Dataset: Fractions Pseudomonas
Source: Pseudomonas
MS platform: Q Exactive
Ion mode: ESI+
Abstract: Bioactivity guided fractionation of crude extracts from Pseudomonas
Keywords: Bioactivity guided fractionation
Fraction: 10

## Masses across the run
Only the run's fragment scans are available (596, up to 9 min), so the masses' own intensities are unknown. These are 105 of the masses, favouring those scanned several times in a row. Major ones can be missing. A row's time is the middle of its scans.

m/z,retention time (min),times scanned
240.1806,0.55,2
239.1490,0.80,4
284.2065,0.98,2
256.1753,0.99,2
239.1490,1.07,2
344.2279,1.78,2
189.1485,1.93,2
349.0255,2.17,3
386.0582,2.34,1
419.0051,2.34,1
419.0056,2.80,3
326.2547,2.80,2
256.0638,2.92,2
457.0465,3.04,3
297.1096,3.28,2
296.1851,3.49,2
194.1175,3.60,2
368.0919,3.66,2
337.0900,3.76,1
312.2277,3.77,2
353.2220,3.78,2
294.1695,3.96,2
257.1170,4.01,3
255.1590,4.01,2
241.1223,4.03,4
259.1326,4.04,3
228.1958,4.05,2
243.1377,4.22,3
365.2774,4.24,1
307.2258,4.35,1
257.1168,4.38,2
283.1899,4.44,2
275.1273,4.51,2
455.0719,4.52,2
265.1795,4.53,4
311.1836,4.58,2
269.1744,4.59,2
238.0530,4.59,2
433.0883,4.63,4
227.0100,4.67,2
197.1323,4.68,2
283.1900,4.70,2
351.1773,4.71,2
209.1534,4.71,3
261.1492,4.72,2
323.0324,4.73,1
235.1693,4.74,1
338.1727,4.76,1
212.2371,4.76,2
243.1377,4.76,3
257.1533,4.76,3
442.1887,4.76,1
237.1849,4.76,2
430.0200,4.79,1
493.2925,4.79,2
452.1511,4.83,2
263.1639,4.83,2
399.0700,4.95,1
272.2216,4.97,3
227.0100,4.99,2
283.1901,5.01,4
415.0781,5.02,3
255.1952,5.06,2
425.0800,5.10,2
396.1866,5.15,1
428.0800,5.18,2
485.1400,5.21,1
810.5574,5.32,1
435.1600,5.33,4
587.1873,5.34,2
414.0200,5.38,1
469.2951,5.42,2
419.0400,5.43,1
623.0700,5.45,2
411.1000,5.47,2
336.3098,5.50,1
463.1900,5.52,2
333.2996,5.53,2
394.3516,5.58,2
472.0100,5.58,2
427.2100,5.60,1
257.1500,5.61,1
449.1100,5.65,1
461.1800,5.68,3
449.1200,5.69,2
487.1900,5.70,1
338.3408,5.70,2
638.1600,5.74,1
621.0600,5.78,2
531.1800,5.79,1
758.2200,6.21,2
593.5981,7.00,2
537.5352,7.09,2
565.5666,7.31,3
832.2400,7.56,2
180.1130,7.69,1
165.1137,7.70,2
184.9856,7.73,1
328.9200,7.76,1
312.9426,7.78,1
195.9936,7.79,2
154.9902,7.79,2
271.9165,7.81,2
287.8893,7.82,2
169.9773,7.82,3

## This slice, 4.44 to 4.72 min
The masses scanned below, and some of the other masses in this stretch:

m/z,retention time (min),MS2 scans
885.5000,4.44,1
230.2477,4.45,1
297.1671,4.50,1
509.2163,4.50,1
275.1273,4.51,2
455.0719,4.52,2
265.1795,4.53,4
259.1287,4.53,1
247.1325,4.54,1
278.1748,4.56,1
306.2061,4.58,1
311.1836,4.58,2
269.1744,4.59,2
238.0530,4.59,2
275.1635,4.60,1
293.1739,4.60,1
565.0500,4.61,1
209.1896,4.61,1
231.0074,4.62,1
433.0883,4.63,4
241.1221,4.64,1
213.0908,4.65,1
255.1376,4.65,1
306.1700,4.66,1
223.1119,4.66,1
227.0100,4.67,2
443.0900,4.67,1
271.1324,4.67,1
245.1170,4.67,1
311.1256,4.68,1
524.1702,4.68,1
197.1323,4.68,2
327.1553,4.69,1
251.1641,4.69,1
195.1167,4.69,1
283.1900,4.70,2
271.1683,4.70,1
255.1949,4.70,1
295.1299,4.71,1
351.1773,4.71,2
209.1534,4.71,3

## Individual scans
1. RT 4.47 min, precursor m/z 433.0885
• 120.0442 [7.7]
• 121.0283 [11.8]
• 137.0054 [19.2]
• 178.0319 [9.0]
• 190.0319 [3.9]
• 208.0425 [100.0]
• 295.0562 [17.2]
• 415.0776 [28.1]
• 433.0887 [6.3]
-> C20H21N2O5S2+; most likely C20H20N2O5S2 as [M+H]+. No structure assigned. Class: Phenols.
Peaks:
- 120.0442: C7H6NO+
- 121.0283: C7H5O2+
- 137.0054: C7H5OS+
- 178.0319: C9H8NOS+
- 208.0425: C10H10NO2S+
- 295.0562: C13H15N2O2S2+
- 415.0776: C20H19N2O4S2+
- 433.0887: C20H21N2O5S2+ precursor

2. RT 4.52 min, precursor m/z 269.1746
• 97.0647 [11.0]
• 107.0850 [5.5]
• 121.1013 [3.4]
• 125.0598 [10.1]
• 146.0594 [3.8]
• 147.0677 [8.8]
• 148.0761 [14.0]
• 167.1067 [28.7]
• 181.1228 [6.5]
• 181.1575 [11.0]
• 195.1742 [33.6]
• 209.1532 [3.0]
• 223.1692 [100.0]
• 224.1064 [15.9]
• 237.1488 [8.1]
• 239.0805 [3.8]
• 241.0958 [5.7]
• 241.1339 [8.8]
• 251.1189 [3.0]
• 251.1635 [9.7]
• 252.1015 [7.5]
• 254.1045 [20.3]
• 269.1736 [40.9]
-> Ion formula C15H25O4+; adduct and structure open.
Peaks:
- 97.0647: C6H9O+
- 107.0850: C8H11+
- 125.0598: C7H9O2+
- 167.1067: C10H15O2+
- 181.1228: C11H17O2+
- 195.1742: C13H23O+
- 223.1692: C14H23O2+
- 237.1488: C14H21O3+
- 251.1635: C15H23O3+
- 269.1736: C15H25O4+ precursor

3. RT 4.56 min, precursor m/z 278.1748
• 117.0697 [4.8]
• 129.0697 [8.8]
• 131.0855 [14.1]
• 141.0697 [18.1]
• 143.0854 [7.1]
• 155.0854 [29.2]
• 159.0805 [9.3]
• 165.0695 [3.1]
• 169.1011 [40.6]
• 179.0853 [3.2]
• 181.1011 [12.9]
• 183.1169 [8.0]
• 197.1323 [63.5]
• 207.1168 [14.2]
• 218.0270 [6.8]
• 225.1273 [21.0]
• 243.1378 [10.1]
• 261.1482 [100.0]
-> C16H24NO3+; most likely C16H20O3 as [M+NH4]+. No structure assigned.
Peaks:
- 117.0697: C9H9+
- 129.0697: C10H9+
- 131.0855: C10H11+
- 141.0697: C11H9+
- 143.0854: C11H11+
- 159.0805: C11H11O+
- 169.1011: C13H13+
- 181.1011: C14H13+
- 183.1169: C14H15+
- 197.1323: C15H17+
- 207.1168: C16H15+
- 225.1273: C16H17O+
- 243.1378: C16H19O2+
- 261.1482: C16H21O3+

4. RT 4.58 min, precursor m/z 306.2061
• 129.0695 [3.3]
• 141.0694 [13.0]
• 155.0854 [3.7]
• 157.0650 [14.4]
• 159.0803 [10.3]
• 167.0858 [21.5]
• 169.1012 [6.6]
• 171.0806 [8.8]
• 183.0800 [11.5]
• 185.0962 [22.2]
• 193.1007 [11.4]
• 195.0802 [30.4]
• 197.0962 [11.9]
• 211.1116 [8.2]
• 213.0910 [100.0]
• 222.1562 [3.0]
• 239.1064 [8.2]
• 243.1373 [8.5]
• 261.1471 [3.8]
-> Tentative composition C18H28NO3+. This scan alone may not settle the call. Much of the strong signal is not assigned to this ion.

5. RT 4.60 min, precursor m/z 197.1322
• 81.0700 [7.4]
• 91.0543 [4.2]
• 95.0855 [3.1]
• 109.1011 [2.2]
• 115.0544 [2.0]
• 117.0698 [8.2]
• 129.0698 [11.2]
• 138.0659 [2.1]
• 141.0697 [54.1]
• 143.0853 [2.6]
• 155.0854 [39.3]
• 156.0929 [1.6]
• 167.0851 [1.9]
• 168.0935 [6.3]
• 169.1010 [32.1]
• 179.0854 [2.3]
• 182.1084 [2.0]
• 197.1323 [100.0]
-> Ion formula C15H17+; adduct and structure open.
Peaks:
- 81.0700: C6H9+
- 91.0543: C7H7+
- 95.0855: C7H11+
- 109.1011: C8H13+
- 117.0698: C9H9+
- 129.0698: C10H9+
- 141.0697: C11H9+
- 143.0853: C11H11+
- 155.0854: C12H11+
- 168.0935: C13H12+•
- 169.1010: C13H13+
- 197.1323: C15H17+ precursor

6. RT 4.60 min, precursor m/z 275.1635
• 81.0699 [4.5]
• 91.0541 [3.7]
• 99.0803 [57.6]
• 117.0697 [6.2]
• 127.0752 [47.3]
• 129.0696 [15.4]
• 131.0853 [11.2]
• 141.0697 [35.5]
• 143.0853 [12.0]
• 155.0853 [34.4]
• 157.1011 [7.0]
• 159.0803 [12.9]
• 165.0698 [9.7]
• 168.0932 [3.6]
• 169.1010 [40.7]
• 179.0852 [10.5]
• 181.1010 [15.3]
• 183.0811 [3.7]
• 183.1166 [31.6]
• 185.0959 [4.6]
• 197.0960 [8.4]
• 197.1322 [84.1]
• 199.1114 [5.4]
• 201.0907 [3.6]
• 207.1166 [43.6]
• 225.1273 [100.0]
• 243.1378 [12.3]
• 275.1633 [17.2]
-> Ion formula C17H23O3+; adduct and structure open.
Peaks:
- 81.0699: C6H9+
- 99.0803: C6H11O+
- 117.0697: C9H9+
- 127.0752: C7H11O2+
- 129.0696: C10H9+
- 131.0853: C10H11+
- 141.0697: C11H9+
- 143.0853: C11H11+
- 155.0853: C12H11+
- 157.1011: C12H13+
- 159.0803: C11H11O+
- 169.1010: C13H13+
- 179.0852: C14H11+
- 181.1010: C14H13+
- 183.1166: C14H15+
- 185.0959: C13H13O+
- 197.0960: C14H13O+
- 197.1322: C15H17+
- 199.1114: C14H15O+
- 207.1166: C16H15+
- 225.1273: C16H17O+
- 243.1378: C16H19O2+
- 275.1633: C17H23O3+ precursor

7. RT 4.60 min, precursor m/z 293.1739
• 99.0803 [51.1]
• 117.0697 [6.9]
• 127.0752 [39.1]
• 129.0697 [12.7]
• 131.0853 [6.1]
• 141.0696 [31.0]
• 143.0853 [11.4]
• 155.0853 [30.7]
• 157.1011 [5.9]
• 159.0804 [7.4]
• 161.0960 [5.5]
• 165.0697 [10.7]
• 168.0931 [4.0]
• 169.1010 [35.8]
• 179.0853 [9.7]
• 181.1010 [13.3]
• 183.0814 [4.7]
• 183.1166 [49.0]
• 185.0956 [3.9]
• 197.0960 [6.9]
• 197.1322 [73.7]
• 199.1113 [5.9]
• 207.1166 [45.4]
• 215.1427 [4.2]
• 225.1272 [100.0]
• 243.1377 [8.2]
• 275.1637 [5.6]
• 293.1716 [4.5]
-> C17H25O4+; most likely C17H24O4 as [M+H]+. No structure assigned.
Peaks:
- 99.0803: C6H11O+
- 117.0697: C9H9+
- 127.0752: C7H11O2+
- 129.0697: C10H9+
- 131.0853: C10H11+
- 141.0696: C11H9+
- 143.0853: C11H11+
- 155.0853: C12H11+
- 157.1011: C12H13+
- 159.0804: C11H11O+
- 161.0960: C11H13O+
- 179.0853: C14H11+
- 181.1010: C14H13+
- 183.1166: C14H15+
- 197.0960: C14H13O+
- 197.1322: C15H17+
- 199.1113: C14H15O+
- 207.1166: C16H15+
- 215.1427: C15H19O+
- 225.1272: C16H17O+
- 243.1377: C16H19O2+
- 275.1637: C17H23O3+
- 293.1716: C17H25O4+ precursor

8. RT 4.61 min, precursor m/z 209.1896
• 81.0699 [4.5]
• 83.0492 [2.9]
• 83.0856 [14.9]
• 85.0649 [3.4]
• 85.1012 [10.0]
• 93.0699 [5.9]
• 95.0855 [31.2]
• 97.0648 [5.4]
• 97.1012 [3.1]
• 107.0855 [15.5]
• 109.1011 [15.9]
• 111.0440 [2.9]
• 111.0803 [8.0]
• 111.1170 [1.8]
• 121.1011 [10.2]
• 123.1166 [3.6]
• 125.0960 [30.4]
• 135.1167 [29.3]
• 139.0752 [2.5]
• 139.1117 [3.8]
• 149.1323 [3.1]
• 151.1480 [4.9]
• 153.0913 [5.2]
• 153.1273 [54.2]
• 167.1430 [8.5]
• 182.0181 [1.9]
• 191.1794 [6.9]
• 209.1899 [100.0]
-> Ion formula C14H25O+; adduct and structure open.
Peaks:
- 81.0699: C6H9+
- 83.0492: C5H7O+
- 83.0856: C6H11+
- 85.0649: C5H9O+
- 85.1012: C6H13+
- 93.0699: C7H9+
- 95.0855: C7H11+
- 97.0648: C6H9O+
- 97.1012: C7H13+
- 107.0855: C8H11+
- 109.1011: C8H13+
- 111.0803: C7H11O+
- 121.1011: C9H13+
- 123.1166: C9H15+
- 125.0960: C8H13O+
- 135.1167: C10H15+
- 139.1117: C9H15O+
- 149.1323: C11H17+
- 151.1480: C11H19+
- 153.1273: C10H17O+
- 167.1430: C11H19O+
- 191.1794: C14H23+
- 209.1899: C14H25O+ precursor

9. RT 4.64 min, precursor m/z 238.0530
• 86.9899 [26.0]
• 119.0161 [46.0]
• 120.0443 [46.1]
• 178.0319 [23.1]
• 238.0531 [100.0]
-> C11H12NO3S+; most likely C11H11NO3S as [M+H]+. No structure assigned. Class: Carboxylic acids and derivatives.
Candidates for C11H11NO3S [M+H]+, with the chance of each:
- COC(=O)C1CSC(c2ccccc2O)=N1 (0.46)
- something else (0.54)
Peaks:
- 86.9899: C3H3OS+
- 119.0161: C4H7O2S+
- 120.0443: C7H6NO+
- 178.0319: C9H8NOS+
- 238.0531: C11H12NO3S+ precursor

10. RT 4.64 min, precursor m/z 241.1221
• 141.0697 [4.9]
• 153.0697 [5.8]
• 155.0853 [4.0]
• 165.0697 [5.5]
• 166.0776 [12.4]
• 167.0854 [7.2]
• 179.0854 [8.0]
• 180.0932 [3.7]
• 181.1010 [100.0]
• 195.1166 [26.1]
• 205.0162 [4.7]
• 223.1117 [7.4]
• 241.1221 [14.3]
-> Ion formula C16H17O2+; adduct and structure open.
Peaks:
- 141.0697: C11H9+
- 153.0697: C12H9+
- 155.0853: C12H11+
- 165.0697: C13H9+
- 166.0776: C13H10+•
- 167.0854: C13H11+
- 179.0854: C14H11+
- 181.1010: C14H13+
- 195.1166: C15H15+
- 223.1117: C16H15O+
- 241.1221: C16H17O2+ precursor

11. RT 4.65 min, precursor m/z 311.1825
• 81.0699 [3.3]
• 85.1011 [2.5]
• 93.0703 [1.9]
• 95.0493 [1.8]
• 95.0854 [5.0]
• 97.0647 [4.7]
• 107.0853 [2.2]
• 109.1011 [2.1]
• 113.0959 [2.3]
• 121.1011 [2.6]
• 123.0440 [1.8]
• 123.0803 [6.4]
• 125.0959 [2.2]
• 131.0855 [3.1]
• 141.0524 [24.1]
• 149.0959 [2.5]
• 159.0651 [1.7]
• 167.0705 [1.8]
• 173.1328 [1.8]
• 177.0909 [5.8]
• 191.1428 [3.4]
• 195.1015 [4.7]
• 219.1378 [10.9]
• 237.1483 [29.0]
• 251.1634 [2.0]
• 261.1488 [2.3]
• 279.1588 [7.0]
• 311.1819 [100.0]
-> C15H28NaO5+; most likely C15H28O5 as [M+Na]+. No structure assigned.
Peaks:
- 81.0699: C6H9+
- 85.1011: C6H13+
- 93.0703: C7H9+
- 95.0493: C6H7O+
- 95.0854: C7H11+
- 97.0647: C6H9O+
- 107.0853: C8H11+
- 109.1011: C8H13+
- 113.0959: C7H13O+
- 121.1011: C9H13+
- 123.0440: C7H7O2+
- 123.0803: C8H11O+
- 125.0959: C8H13O+
- 131.0855: C10H11+
- 141.0524: C5H10NaO3+
- 149.0959: C10H13O+
- 159.0651: C7H11O4+
- 167.0705: C9H11O3+
- 173.1328: C13H17+
- 191.1428: C13H19O+
- 219.1378: C14H19O2+
- 237.1483: C14H21O3+
- 251.1634: C15H23O3+
- 311.1819: C15H28NaO5+ precursor

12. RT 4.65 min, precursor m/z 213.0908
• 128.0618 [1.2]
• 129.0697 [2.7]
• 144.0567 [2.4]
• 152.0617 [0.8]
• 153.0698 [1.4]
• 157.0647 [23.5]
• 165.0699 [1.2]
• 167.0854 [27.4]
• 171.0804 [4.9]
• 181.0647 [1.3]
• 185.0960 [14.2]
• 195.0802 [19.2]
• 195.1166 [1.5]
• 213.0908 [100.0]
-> Ion formula C14H13O2+; adduct and structure open.
Peaks:
- 129.0697: C10H9+
- 153.0698: C12H9+
- 157.0647: C11H9O+
- 165.0699: C13H9+
- 167.0854: C13H11+
- 171.0804: C12H11O+
- 181.0647: C13H9O+
- 185.0960: C13H13O+
- 195.0802: C14H11O+
- 213.0908: C14H13O2+ precursor

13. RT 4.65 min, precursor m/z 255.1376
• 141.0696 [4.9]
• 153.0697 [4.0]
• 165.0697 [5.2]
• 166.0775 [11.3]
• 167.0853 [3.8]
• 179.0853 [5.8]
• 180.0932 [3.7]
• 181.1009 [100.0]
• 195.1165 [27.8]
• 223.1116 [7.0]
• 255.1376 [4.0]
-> Ion formula C17H19O2+; adduct and structure open.
Peaks:
- 141.0696: C11H9+
- 153.0697: C12H9+
- 165.0697: C13H9+
- 166.0775: C13H10+•
- 179.0853: C14H11+
- 181.1009: C14H13+
- 195.1165: C15H15+
- 223.1116: C16H15O+
- 255.1376: C17H19O2+ precursor

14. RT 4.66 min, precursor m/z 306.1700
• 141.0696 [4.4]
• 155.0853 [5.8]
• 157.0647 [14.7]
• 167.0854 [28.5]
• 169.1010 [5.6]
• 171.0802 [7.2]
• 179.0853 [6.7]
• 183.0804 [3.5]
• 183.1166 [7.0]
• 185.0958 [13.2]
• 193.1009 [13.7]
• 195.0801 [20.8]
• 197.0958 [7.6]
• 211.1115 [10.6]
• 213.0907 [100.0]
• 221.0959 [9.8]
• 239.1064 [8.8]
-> Ion formula C17H24NO4+; adduct and structure open.
Peaks:
- 141.0696: C11H9+
- 155.0853: C12H11+
- 157.0647: C11H9O+
- 167.0854: C13H11+
- 169.1010: C13H13+
- 171.0802: C12H11O+
- 179.0853: C14H11+
- 183.1166: C14H15+
- 185.0958: C13H13O+
- 193.1009: C15H13+
- 195.0801: C14H11O+
- 197.0958: C14H13O+
- 211.1115: C15H15O+
- 213.0907: C14H13O2+
- 221.0959: C16H13O+
- 239.1064: C16H15O2+

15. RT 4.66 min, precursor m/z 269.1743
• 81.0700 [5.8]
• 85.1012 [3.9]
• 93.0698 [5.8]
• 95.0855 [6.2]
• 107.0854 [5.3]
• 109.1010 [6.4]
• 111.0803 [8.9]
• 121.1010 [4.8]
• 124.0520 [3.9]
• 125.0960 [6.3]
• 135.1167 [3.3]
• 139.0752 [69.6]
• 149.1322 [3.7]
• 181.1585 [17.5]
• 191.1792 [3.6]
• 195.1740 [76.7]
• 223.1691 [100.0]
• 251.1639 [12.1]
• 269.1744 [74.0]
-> Ion formula C15H25O4+; adduct and structure open.
Peaks:
- 81.0700: C6H9+
- 93.0698: C7H9+
- 95.0855: C7H11+
- 107.0854: C8H11+
- 109.1010: C8H13+
- 111.0803: C7H11O+
- 121.1010: C9H13+
- 125.0960: C8H13O+
- 139.0752: C8H11O2+
- 181.1585: C12H21O+
- 195.1740: C13H23O+
- 223.1691: C14H23O2+
- 251.1639: C15H23O3+
- 269.1744: C15H25O4+ precursor

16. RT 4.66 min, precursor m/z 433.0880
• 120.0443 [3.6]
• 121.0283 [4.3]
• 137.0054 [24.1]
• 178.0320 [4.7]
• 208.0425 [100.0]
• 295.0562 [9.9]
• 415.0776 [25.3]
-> C20H21N2O5S2+; most likely C20H20N2O5S2 as [M+H]+. No structure assigned.
Peaks:
- 121.0283: C7H5O2+
- 137.0054: C7H5OS+
- 178.0320: C9H8NOS+
- 208.0425: C10H10NO2S+
- 295.0562: C13H15N2O2S2+
- 415.0776: C20H19N2O4S2+

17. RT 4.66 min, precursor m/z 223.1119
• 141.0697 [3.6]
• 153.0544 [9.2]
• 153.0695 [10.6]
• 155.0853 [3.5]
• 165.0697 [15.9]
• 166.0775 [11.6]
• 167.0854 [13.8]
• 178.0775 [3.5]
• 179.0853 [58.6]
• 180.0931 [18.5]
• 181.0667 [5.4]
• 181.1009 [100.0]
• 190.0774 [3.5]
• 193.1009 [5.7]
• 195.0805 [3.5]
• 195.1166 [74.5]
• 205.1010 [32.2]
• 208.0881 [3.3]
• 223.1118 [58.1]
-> Ion formula C16H15O+; adduct and structure open.
Peaks:
- 153.0695: C12H9+
- 165.0697: C13H9+
- 166.0775: C13H10+•
- 167.0854: C13H11+
- 179.0853: C14H11+
- 180.0931: C14H12+•
- 181.1009: C14H13+
- 193.1009: C15H13+
- 195.1166: C15H15+
- 205.1010: C16H13+
- 223.1118: C16H15O+ precursor

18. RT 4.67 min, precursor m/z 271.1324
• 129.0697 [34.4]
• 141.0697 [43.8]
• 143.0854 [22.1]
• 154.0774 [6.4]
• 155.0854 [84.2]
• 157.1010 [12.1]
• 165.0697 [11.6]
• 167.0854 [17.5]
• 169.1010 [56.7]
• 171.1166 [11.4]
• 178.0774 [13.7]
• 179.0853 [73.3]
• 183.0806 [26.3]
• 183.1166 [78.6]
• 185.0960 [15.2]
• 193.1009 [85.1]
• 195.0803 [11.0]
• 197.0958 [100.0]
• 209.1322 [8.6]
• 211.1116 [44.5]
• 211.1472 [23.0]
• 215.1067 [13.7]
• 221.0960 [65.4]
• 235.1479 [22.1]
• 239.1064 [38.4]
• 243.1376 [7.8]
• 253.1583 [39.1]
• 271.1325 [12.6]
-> Ion formula C17H19O3+; adduct and structure open.
Peaks:
- 129.0697: C10H9+
- 141.0697: C11H9+
- 143.0854: C11H11+
- 155.0854: C12H11+
- 157.1010: C12H13+
- 165.0697: C13H9+
- 167.0854: C13H11+
- 169.1010: C13H13+
- 171.1166: C13H15+
- 178.0774: C14H10+•
- 179.0853: C14H11+
- 183.0806: C13H11O+
- 183.1166: C14H15+
- 185.0960: C13H13O+
- 193.1009: C15H13+
- 195.0803: C14H11O+
- 197.0958: C14H13O+
- 209.1322: C16H17+
- 211.1116: C15H15O+
- 215.1067: C14H15O2+
- 221.0960: C16H13O+
- 239.1064: C16H15O2+
- 243.1376: C16H19O2+
- 271.1325: C17H19O3+ precursor

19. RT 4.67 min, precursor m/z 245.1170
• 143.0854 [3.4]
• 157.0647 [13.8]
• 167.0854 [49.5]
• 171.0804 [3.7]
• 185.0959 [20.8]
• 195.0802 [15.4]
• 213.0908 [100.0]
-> Ion formula C15H17O3+; adduct and structure open.
Peaks:
- 157.0647: C11H9O+
- 167.0854: C13H11+
- 185.0959: C13H13O+
- 195.0802: C14H11O+
- 213.0908: C14H13O2+

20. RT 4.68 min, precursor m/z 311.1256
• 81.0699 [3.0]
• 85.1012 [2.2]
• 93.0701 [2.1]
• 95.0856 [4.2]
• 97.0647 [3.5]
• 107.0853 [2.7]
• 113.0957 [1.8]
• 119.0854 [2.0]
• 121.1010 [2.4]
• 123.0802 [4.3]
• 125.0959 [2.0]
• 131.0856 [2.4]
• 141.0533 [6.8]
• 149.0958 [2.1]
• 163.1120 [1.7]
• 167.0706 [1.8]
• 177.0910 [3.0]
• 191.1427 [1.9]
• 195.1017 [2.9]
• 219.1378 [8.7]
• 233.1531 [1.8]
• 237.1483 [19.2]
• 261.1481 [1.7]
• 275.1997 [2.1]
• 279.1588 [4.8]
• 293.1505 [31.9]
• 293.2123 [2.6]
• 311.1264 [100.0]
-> Tentative composition C17H20NaO4+. Another ion of the same compound would help confirm this.

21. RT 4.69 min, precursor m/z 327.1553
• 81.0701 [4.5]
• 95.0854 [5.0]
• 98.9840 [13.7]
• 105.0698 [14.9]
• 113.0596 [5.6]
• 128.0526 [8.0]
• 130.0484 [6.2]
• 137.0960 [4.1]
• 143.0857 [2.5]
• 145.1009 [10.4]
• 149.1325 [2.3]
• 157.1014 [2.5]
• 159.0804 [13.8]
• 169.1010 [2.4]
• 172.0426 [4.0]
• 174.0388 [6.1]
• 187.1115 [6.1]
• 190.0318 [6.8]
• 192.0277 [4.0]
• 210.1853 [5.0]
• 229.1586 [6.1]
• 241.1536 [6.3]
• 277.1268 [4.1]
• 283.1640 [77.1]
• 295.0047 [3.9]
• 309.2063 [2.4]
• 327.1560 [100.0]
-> Candidate ion formulas, none certain: C15H23N2O6+ 0.25. Small ions: 145.1009 C11H13+, 105.0698 C8H9+, 95.0854 C7H11+, 81.0701 C6H9+.

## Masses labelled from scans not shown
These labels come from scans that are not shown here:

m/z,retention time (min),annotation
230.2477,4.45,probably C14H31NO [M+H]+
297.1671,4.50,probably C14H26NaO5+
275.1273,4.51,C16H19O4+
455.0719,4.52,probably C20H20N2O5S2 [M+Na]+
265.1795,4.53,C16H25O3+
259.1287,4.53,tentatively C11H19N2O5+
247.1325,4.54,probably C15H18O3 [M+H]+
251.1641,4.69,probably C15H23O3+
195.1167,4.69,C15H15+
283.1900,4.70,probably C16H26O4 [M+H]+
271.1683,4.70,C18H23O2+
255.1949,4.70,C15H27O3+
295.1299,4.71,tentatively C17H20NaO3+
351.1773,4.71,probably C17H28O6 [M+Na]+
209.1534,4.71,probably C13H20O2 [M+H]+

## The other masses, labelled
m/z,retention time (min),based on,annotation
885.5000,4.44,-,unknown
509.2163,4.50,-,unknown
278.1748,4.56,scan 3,probably C16H20O3 [M+NH4]+
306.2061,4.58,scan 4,tentatively C18H28NO3+ (the spectrum may be mixed)
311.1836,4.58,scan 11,probably C15H28O5 [M+Na]+
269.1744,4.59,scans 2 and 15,C15H25O4+
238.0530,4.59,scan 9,probably C11H11NO3S [M+H]+
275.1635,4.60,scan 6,C17H23O3+
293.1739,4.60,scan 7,probably C17H24O4 [M+H]+
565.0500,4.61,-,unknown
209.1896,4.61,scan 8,C14H25O+
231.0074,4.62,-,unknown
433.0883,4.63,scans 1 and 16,probably C20H20N2O5S2 [M+H]+
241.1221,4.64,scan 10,C16H17O2+
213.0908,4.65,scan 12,C14H13O2+
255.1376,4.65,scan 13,C17H19O2+
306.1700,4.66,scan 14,C17H24NO4+
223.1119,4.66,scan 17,C16H15O+
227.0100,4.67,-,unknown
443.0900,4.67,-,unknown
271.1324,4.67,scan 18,C17H19O3+
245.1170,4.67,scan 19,C15H17O3+
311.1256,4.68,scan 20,tentatively C17H20NaO4+
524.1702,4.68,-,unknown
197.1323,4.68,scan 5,C15H17+
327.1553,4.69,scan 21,unknown